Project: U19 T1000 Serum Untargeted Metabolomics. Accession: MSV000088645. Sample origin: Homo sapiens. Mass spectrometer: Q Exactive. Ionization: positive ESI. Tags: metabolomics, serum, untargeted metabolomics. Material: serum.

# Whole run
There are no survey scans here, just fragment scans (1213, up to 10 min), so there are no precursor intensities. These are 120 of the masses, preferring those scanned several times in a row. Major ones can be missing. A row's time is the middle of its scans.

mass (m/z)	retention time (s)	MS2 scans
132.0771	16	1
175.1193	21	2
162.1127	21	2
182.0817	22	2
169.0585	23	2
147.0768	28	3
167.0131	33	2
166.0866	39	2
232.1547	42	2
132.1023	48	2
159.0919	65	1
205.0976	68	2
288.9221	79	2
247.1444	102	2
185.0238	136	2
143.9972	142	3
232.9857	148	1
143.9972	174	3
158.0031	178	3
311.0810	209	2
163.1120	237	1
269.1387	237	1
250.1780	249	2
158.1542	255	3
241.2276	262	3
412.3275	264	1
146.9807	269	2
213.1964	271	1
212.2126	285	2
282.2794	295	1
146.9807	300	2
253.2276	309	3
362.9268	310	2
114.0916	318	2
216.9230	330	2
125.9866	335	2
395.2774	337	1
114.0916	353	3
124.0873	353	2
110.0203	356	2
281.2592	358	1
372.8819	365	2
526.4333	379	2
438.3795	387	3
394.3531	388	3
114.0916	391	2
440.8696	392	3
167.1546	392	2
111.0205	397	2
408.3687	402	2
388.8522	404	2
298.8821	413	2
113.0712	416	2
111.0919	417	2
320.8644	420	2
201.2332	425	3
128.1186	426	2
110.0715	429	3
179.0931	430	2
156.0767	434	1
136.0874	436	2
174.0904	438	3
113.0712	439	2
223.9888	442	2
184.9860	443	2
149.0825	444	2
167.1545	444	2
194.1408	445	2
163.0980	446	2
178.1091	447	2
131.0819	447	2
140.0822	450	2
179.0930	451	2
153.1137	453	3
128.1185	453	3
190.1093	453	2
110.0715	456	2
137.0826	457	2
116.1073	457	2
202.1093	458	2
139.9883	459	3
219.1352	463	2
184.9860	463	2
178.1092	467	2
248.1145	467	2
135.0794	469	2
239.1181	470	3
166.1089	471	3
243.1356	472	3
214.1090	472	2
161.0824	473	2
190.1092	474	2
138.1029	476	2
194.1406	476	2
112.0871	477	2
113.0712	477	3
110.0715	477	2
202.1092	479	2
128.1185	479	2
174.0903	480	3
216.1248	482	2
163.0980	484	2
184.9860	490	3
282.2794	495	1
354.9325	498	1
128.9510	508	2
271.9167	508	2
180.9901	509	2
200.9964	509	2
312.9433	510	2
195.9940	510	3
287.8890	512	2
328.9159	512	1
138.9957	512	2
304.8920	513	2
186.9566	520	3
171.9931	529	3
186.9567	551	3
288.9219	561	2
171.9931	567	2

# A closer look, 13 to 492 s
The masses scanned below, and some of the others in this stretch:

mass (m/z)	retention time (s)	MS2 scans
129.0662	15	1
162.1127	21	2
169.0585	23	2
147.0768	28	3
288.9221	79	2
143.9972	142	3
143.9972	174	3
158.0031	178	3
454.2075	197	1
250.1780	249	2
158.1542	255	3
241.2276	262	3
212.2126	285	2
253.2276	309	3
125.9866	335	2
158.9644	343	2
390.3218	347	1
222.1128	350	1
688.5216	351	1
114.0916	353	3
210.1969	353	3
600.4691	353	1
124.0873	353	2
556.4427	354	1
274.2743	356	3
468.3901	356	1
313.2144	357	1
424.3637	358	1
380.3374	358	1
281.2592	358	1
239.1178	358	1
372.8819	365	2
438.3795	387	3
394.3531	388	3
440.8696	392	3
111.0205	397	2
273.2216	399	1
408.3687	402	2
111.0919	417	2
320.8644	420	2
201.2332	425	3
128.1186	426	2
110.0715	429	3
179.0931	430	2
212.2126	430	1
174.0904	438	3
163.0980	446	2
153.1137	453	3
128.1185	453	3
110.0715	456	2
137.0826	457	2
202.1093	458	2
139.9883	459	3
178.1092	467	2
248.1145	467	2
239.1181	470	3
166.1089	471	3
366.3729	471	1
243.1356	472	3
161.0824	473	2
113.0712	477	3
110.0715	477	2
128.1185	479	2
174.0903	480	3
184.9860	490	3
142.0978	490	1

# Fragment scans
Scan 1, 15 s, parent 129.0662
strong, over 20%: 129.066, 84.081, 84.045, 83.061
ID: Ion formula C5H9N2O2+; adduct and structure open.
Assigned peaks: 129.066 = precursor | 84.045 = C4H6NO+ (loss of CH3NO) | 83.061 = C4H7N2+ (loss of CH2O2)

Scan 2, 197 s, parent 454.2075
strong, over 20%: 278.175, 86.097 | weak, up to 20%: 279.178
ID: Likely formula C22H31NO9 ([M+H]+, ion C22H32NO9+). Likely class: Organooxygen compounds.
Chance of each structure for C22H31NO9 [M+H]+: O=C(O)C1OC(Oc2cc(CCCCC(=O)N3CCCCC3)ccc2O)C(O)C(O)C1O (in silico) (0.12) | O=C(O)C1OC(Oc2ccc(CCCCC(=O)N3CCCCC3)cc2O)C(O)C(O)C1O (in silico) (0.10) | other (0.78)
Assigned peaks: 278.175 = C16H24NO3+ | 86.097 = C5H12N+

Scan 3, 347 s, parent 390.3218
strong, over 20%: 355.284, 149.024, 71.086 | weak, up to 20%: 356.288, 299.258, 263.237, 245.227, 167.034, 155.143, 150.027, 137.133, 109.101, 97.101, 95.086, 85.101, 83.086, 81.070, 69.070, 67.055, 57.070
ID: Likely formula C21H40O5 ([M+NH4]+, ion C21H44NO5+).
Assigned peaks: 355.284 = C21H39O4+ (loss of H2O + NH3) | 299.258 = C18H35O3+ (loss of C3H9NO2) | 263.237 = C18H31O+ | 245.227 = C18H29+ | 155.143 = C10H19O+ | 137.133 = C10H17+ | 109.101 = C8H13+ | 97.101 = C7H13+ | 95.086 = C7H11+ | 85.101 = C6H13+ | 83.086 = C6H11+ | 81.070 = C6H9+ | 71.086 = C5H11+ | 69.070 = C5H9+ | 67.055 = C5H7+ | 57.070 = C4H9+

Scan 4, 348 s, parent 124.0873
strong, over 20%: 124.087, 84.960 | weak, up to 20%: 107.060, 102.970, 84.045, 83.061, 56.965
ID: Tentative composition C6H10N3+. Possibly formed in the source.

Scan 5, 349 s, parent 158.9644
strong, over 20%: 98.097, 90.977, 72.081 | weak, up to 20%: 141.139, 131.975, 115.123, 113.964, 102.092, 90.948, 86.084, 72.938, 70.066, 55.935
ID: Likely salt cluster ion. This scan alone may not settle the call.

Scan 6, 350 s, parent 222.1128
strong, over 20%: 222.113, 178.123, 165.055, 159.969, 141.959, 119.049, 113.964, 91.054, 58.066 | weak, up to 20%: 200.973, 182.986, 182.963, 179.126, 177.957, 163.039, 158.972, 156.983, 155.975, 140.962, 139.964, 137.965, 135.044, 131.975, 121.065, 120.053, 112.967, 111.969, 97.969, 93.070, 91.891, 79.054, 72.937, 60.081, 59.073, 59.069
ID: Tentative composition C12H16NO3+.
Assigned peaks: 222.113 = precursor | 178.123 = C11H16NO+ (loss of CO2) | 165.055 = C9H9O3+ (loss of C3H7N) | 163.039 = C9H7O3+ (loss of C3H9N) | 135.044 = C8H7O2+ (loss of C4H9NO) | 121.065 = C8H9O+ | 119.049 = C8H7O+ | 93.070 = C7H9+ | 91.054 = C7H7+ | 79.054 = C6H7+ | 60.081 = C3H10N+ | 58.066 = C3H8N+

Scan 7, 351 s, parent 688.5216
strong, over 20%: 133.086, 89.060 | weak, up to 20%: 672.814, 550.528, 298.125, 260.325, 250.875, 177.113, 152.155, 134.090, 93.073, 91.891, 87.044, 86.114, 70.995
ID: [M+NH4]+ of C34H70O12; a weak lead is CCCCCCCCCCCCOCCOCCOCCOCCOCCOCCOCCOCCOCCOCCOCCO or something close to it. Likely class: Organooxygen compounds.
Assigned peaks: 177.113 = C8H17O4+ | 133.086 = C6H13O3+ | 89.060 = C4H9O2+ | 87.044 = C4H7O2+

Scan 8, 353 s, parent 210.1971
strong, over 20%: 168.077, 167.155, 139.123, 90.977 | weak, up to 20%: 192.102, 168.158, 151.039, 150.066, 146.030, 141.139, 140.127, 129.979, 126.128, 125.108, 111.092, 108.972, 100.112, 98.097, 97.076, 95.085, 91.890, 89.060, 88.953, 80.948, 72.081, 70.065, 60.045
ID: Tentative composition C12H24N3+.
Assigned peaks: 167.155 = C10H19N2+ (loss of C2H5N) | 141.139 = C8H17N2+ (loss of C4H7N) | 139.123 = C8H15N2+ (loss of C4H9N) | 126.128 = C8H16N+ (loss of C4H8N2) | 125.108 = C7H13N2+ (loss of C5H11N) | 111.092 = C6H11N2+ (loss of C6H13N) | 100.112 = C6H14N+ | 98.097 = C6H12N+ | 97.076 = C5H9N2+ | 95.085 = C7H11+ | 72.081 = C4H10N+ | 70.065 = C4H8N+

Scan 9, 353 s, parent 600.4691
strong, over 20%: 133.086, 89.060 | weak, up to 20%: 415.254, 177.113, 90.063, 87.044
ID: Likely Polidocanol, CCCCCCCCCCCCOCCOCCOCCOCCOCCOCCOCCOCCOCCO or a close isomer (C30H62O10, [M+NH4]+). Likely class: Organooxygen compounds.
Assigned peaks: 415.254 = C18H39O10+ | 177.113 = C8H17O4+ | 133.086 = C6H13O3+ | 89.060 = C4H9O2+ | 87.044 = C4H7O2+

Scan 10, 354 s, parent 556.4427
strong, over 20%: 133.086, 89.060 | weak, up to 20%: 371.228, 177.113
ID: Likely Octaethylene glycol monododecyl ether, CCCCCCCCCCCCOCCOCCOCCOCCOCCOCCOCCOCCO or a close isomer (C28H58O9, [M+NH4]+). Likely class: Organooxygen compounds.
Assigned peaks: 371.228 = C16H35O9+ | 177.113 = C8H17O4+ | 133.086 = C6H13O3+ | 89.060 = C4H9O2+

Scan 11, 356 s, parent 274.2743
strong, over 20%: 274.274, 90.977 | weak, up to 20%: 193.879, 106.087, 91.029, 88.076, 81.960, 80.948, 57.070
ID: Ion formula C16H36NO2+; adduct and structure open.

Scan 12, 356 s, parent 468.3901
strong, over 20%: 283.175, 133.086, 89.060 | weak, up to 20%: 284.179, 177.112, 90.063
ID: Likely formula C24H50O7 ([M+NH4]+, ion C24H54NO7+). Likely class: Organooxygen compounds.
Chance of each structure for C24H50O7 [M+NH4]+: Hexaethylene glycol monododecyl ether, CCCCCCCCCCCCOCCOCCOCCOCCOCCOCCO (0.15) | CCCCCCCCCCC(C)OCCOCCOCCOCCOCCOCCO (in silico) (0.05) | CCCCCCCC(CCCC)OCCOCCOCCOCCOCCOCCO (0.04) | other (0.76)
Assigned peaks: 283.175 = C12H27O7+

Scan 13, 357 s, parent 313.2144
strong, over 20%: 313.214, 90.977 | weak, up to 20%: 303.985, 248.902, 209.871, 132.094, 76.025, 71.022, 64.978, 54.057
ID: Tentative composition C16H34KO3+. This ion alone may not settle the call.

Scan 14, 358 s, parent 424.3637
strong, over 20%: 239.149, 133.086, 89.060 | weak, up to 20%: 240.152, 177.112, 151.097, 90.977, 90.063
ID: Likely Laureth-5, CCCCCCCCCCCCOCCOCCOCCOCCOCCO or a close isomer (C22H46O6, [M+NH4]+).
Chance of each structure for C22H46O6 [M+NH4]+: Laureth-5, CCCCCCCCCCCCOCCOCCOCCOCCOCCO (0.49) | CCCCCCCCCCC(C)OCCOCCOCCOCCOCCO (0.17) | CCCCCCCCCC(CC)OCCOCCOCCOCCOCCO (0.09) | CCCCCCCC(CCCC)OCCOCCOCCOCCOCCO (0.04) | other (0.21)
Assigned peaks: 239.149 = C10H23O6+ | 151.097 = C6H15O4+

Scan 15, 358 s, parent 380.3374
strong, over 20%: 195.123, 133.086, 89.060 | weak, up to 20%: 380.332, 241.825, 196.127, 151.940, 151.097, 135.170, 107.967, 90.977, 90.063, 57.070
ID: [M+NH4]+ of C20H42O5; a weak lead is 3,6,9,12-Tetraoxatetracosan-1-ol, CCCCCCCCCCCCOCCOCCOCCOCCO or something close to it. Likely class: Organooxygen compounds.
Assigned peaks: 195.123 = C8H19O5+ | 151.097 = C6H15O4+ | 57.070 = C4H9+

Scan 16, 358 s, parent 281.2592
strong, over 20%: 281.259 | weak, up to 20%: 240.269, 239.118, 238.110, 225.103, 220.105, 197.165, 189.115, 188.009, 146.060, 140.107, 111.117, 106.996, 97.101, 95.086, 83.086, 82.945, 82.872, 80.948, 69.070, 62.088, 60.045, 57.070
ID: Likely formula C17H32N2O ([M+H]+, ion C17H33N2O+). This scan alone may not settle the call.
Assigned peaks: 281.259 = precursor | 197.165 = C11H21N2O+ (loss of C6H12) | 140.107 = C8H14NO+ | 111.117 = C8H15+ | 97.101 = C7H13+ | 95.086 = C7H11+ | 83.086 = C6H11+ | 69.070 = C5H9+ | 60.045 = C2H6NO+ | 57.070 = C4H9+

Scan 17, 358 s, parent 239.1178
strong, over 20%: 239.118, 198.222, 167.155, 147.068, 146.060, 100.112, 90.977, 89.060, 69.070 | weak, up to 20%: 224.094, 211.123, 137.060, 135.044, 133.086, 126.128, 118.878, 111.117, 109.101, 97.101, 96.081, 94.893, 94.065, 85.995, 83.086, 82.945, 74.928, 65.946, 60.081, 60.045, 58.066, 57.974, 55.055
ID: Tentative composition C15H15N2O+. The call may need more than this one scan.

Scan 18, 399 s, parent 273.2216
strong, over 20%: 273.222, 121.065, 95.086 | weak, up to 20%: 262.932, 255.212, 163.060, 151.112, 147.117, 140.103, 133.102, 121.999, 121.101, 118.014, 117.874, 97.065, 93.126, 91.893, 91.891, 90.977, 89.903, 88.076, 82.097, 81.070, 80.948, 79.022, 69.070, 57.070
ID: Ion formula C19H29O+; adduct and structure open.
Assigned peaks: 273.222 = precursor | 255.212 = C19H27+ (loss of H2O) | 151.112 = C10H15O+ | 147.117 = C11H15+ | 133.102 = C10H13+ | 121.101 = C9H13+ | 121.065 = C8H9O+ | 97.065 = C6H9O+ | 95.086 = C7H11+ | 81.070 = C6H9+ | 69.070 = C5H9+ | 57.070 = C4H9+

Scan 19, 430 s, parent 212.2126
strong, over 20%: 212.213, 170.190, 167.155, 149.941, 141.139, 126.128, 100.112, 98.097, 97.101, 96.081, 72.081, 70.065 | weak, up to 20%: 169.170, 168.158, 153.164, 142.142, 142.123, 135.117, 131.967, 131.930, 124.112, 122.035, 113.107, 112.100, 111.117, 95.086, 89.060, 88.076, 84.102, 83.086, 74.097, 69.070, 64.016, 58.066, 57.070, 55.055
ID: Ion formula C12H26N3+; adduct and structure open.
Assigned peaks: 212.213 = precursor | 170.190 = C11H24N+ (loss of CH2N2) | 169.170 = C10H21N2+ (loss of C2H5N) | 167.155 = C10H19N2+ (loss of C2H7N) | 153.164 = C11H21+ (loss of CH5N3) | 141.139 = C8H17N2+ (loss of C4H9N) | 126.128 = C8H16N+ (loss of C4H10N2) | 124.112 = C8H14N+ (loss of C4H12N2) | 113.107 = C6H13N2+ (loss of C6H13N) | 111.117 = C8H15+ | 100.112 = C6H14N+ | 98.097 = C6H12N+ | 97.101 = C7H13+ | 96.081 = C6H10N+ | 95.086 = C7H11+ | 83.086 = C6H11+ | 74.097 = C4H12N+ | 72.081 = C4H10N+ | 70.065 = C4H8N+ | 69.070 = C5H9+ | 58.066 = C3H8N+ | 57.070 = C4H9+ | 55.055 = C4H7+

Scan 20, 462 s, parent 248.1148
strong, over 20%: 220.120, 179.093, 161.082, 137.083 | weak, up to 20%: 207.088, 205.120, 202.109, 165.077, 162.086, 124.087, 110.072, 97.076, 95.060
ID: Tentative composition C11H14N5O2+.
Assigned peaks: 220.120 = C10H14N5O+ (loss of CO) | 207.088 = C9H11N4O2+ (loss of C2H3N) | 202.109 = C10H12N5+ (loss of CH2O2) | 179.093 = C8H11N4O+ (loss of C3H3NO) | 165.077 = C7H9N4O+ (loss of C4H5NO) | 161.082 = C8H9N4+ (loss of C3H5NO2) | 137.083 = C6H9N4+ | 124.087 = C6H10N3+ | 110.072 = C5H8N3+ | 97.076 = C5H9N2+ | 95.060 = C5H7N2+

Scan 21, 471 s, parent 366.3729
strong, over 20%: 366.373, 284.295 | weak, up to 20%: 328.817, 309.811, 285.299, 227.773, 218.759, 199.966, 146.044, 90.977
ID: Likely formula C24H47NO ([M+H]+, ion C24H48NO+).
Chance of each structure for C24H47NO [M+H]+: N-cyclohexyloctadecanamide, CCCCCCCCCCCCCCCCCC(=O)NC1CCCCC1 (0.47) | other (0.53)
Assigned peaks: 366.373 = precursor | 284.295 = C18H38NO+ (loss of C6H10)

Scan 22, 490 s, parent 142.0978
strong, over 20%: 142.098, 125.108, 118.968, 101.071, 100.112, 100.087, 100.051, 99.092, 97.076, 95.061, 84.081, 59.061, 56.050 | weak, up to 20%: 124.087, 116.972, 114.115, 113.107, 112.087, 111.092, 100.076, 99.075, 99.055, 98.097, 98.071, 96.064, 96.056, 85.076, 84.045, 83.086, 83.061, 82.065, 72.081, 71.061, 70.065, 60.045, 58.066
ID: Ion formula C6H12N3O+; adduct and structure open.
Assigned peaks: 142.098 = precursor | 124.087 = C6H10N3+ (loss of H2O) | 112.087 = C5H10N3+ (loss of CH2O) | 101.071 = C4H9N2O+ (loss of C2H3N) | 100.087 = C4H10N3+ (loss of C2H2O) | 100.076 = C5H10NO+ (loss of CH2N2) | 100.051 = C3H6N3O+ (loss of C3H6) | 99.092 = C5H11N2+ (loss of HNCO) | 99.055 = C4H7N2O+ (loss of C2H5N) | 98.071 = C4H8N3+ (loss of C2H4O) | 97.076 = C5H9N2+ (loss of CH3NO) | 96.056 = C4H6N3+ (loss of C2H6O) | 95.061 = C5H7N2+ (loss of CH5NO) | 85.076 = C4H9N2+ (loss of C2H3NO) | 84.081 = C5H10N+ (loss of CH2N2O) | 84.045 = C4H6NO+ (loss of C2H6N2) | 83.061 = C4H7N2+ (loss of C2H5NO) | 82.065 = C5H8N+ (loss of CH4N2O) | 72.081 = C4H10N+ (loss of C2H2N2O) | 71.061 = C3H7N2+ (loss of C3H5NO) | 70.065 = C4H8N+ (loss of C2H4N2O) | 60.045 = C2H6NO+ (loss of C4H6N2) | 59.061 = C2H7N2+ (loss of C4H5NO) | 58.066 = C3H8N+ (loss of C3H4N2O) | 56.050 = C3H6N+ (loss of C3H6N2O)

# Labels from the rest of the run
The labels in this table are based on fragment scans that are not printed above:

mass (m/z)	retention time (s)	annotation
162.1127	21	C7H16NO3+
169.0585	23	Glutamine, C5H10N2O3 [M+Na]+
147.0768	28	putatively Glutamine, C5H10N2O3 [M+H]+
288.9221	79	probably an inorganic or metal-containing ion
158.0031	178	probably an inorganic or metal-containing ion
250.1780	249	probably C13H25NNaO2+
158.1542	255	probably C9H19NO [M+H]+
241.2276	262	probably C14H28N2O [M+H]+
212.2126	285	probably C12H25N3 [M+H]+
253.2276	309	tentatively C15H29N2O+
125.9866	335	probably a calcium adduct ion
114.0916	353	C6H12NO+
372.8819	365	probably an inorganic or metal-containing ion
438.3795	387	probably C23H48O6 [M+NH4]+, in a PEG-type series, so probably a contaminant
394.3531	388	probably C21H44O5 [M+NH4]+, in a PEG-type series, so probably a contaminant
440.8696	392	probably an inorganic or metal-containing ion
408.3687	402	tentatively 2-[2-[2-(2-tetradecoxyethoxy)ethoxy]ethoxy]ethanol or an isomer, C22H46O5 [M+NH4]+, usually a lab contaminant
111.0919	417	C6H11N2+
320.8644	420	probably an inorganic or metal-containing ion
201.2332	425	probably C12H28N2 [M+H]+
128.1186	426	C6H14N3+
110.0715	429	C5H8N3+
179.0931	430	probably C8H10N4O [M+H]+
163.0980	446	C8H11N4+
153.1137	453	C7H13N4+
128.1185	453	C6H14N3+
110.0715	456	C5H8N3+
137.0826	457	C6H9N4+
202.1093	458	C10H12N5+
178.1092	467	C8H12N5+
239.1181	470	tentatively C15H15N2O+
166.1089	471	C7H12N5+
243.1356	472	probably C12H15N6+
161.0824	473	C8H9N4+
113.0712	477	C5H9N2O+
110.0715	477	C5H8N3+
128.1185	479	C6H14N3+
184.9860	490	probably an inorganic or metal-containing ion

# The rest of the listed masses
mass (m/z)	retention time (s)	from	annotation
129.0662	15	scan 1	C5H9N2O2+
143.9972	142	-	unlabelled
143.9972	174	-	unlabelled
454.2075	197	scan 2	probably C22H31NO9 [M+H]+
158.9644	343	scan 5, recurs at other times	probably a salt cluster ion (perhaps background, or a peak's tail)
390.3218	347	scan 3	probably C21H40O5 [M+NH4]+
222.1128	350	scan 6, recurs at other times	tentatively C12H16NO3+ (perhaps background, or a peak's tail)
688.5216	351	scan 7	tentatively CCCCCCCCCCCCOCCOCCOCCOCCOCCOCCOCCOCCOCCOCCOCCO or an isomer, C34H70O12 [M+NH4]+, usually a lab contaminant
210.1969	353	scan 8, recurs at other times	tentatively C12H24N3+ (perhaps background, or a peak's tail)
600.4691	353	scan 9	likely Polidocanol or an isomer, C30H62O10 [M+NH4]+, usually a lab contaminant
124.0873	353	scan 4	tentatively C6H10N3+
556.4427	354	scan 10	likely Octaethylene glycol monododecyl ether or an isomer, C28H58O9 [M+NH4]+, usually a lab contaminant
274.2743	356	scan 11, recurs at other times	probably C16H36NO2+ (perhaps background, or a peak's tail)
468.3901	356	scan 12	probably C24H50O7 [M+NH4]+, in a PEG-type series, so probably a contaminant
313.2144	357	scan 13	tentatively C16H34KO3+
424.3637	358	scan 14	likely Laureth-5 or an isomer, C22H46O6 [M+NH4]+, usually a lab contaminant
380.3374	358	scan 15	tentatively 3,6,9,12-Tetraoxatetracosan-1-ol or an isomer, C20H42O5 [M+NH4]+, usually a lab contaminant
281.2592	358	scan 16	probably C17H32N2O [M+H]+
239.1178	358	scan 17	tentatively C15H15N2O+
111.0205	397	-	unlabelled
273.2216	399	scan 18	C19H29O+
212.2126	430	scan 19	C12H26N3+
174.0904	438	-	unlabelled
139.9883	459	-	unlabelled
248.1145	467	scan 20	tentatively C11H14N5O2+
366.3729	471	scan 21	probably C24H47NO [M+H]+
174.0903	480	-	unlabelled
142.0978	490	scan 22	C6H12N3O+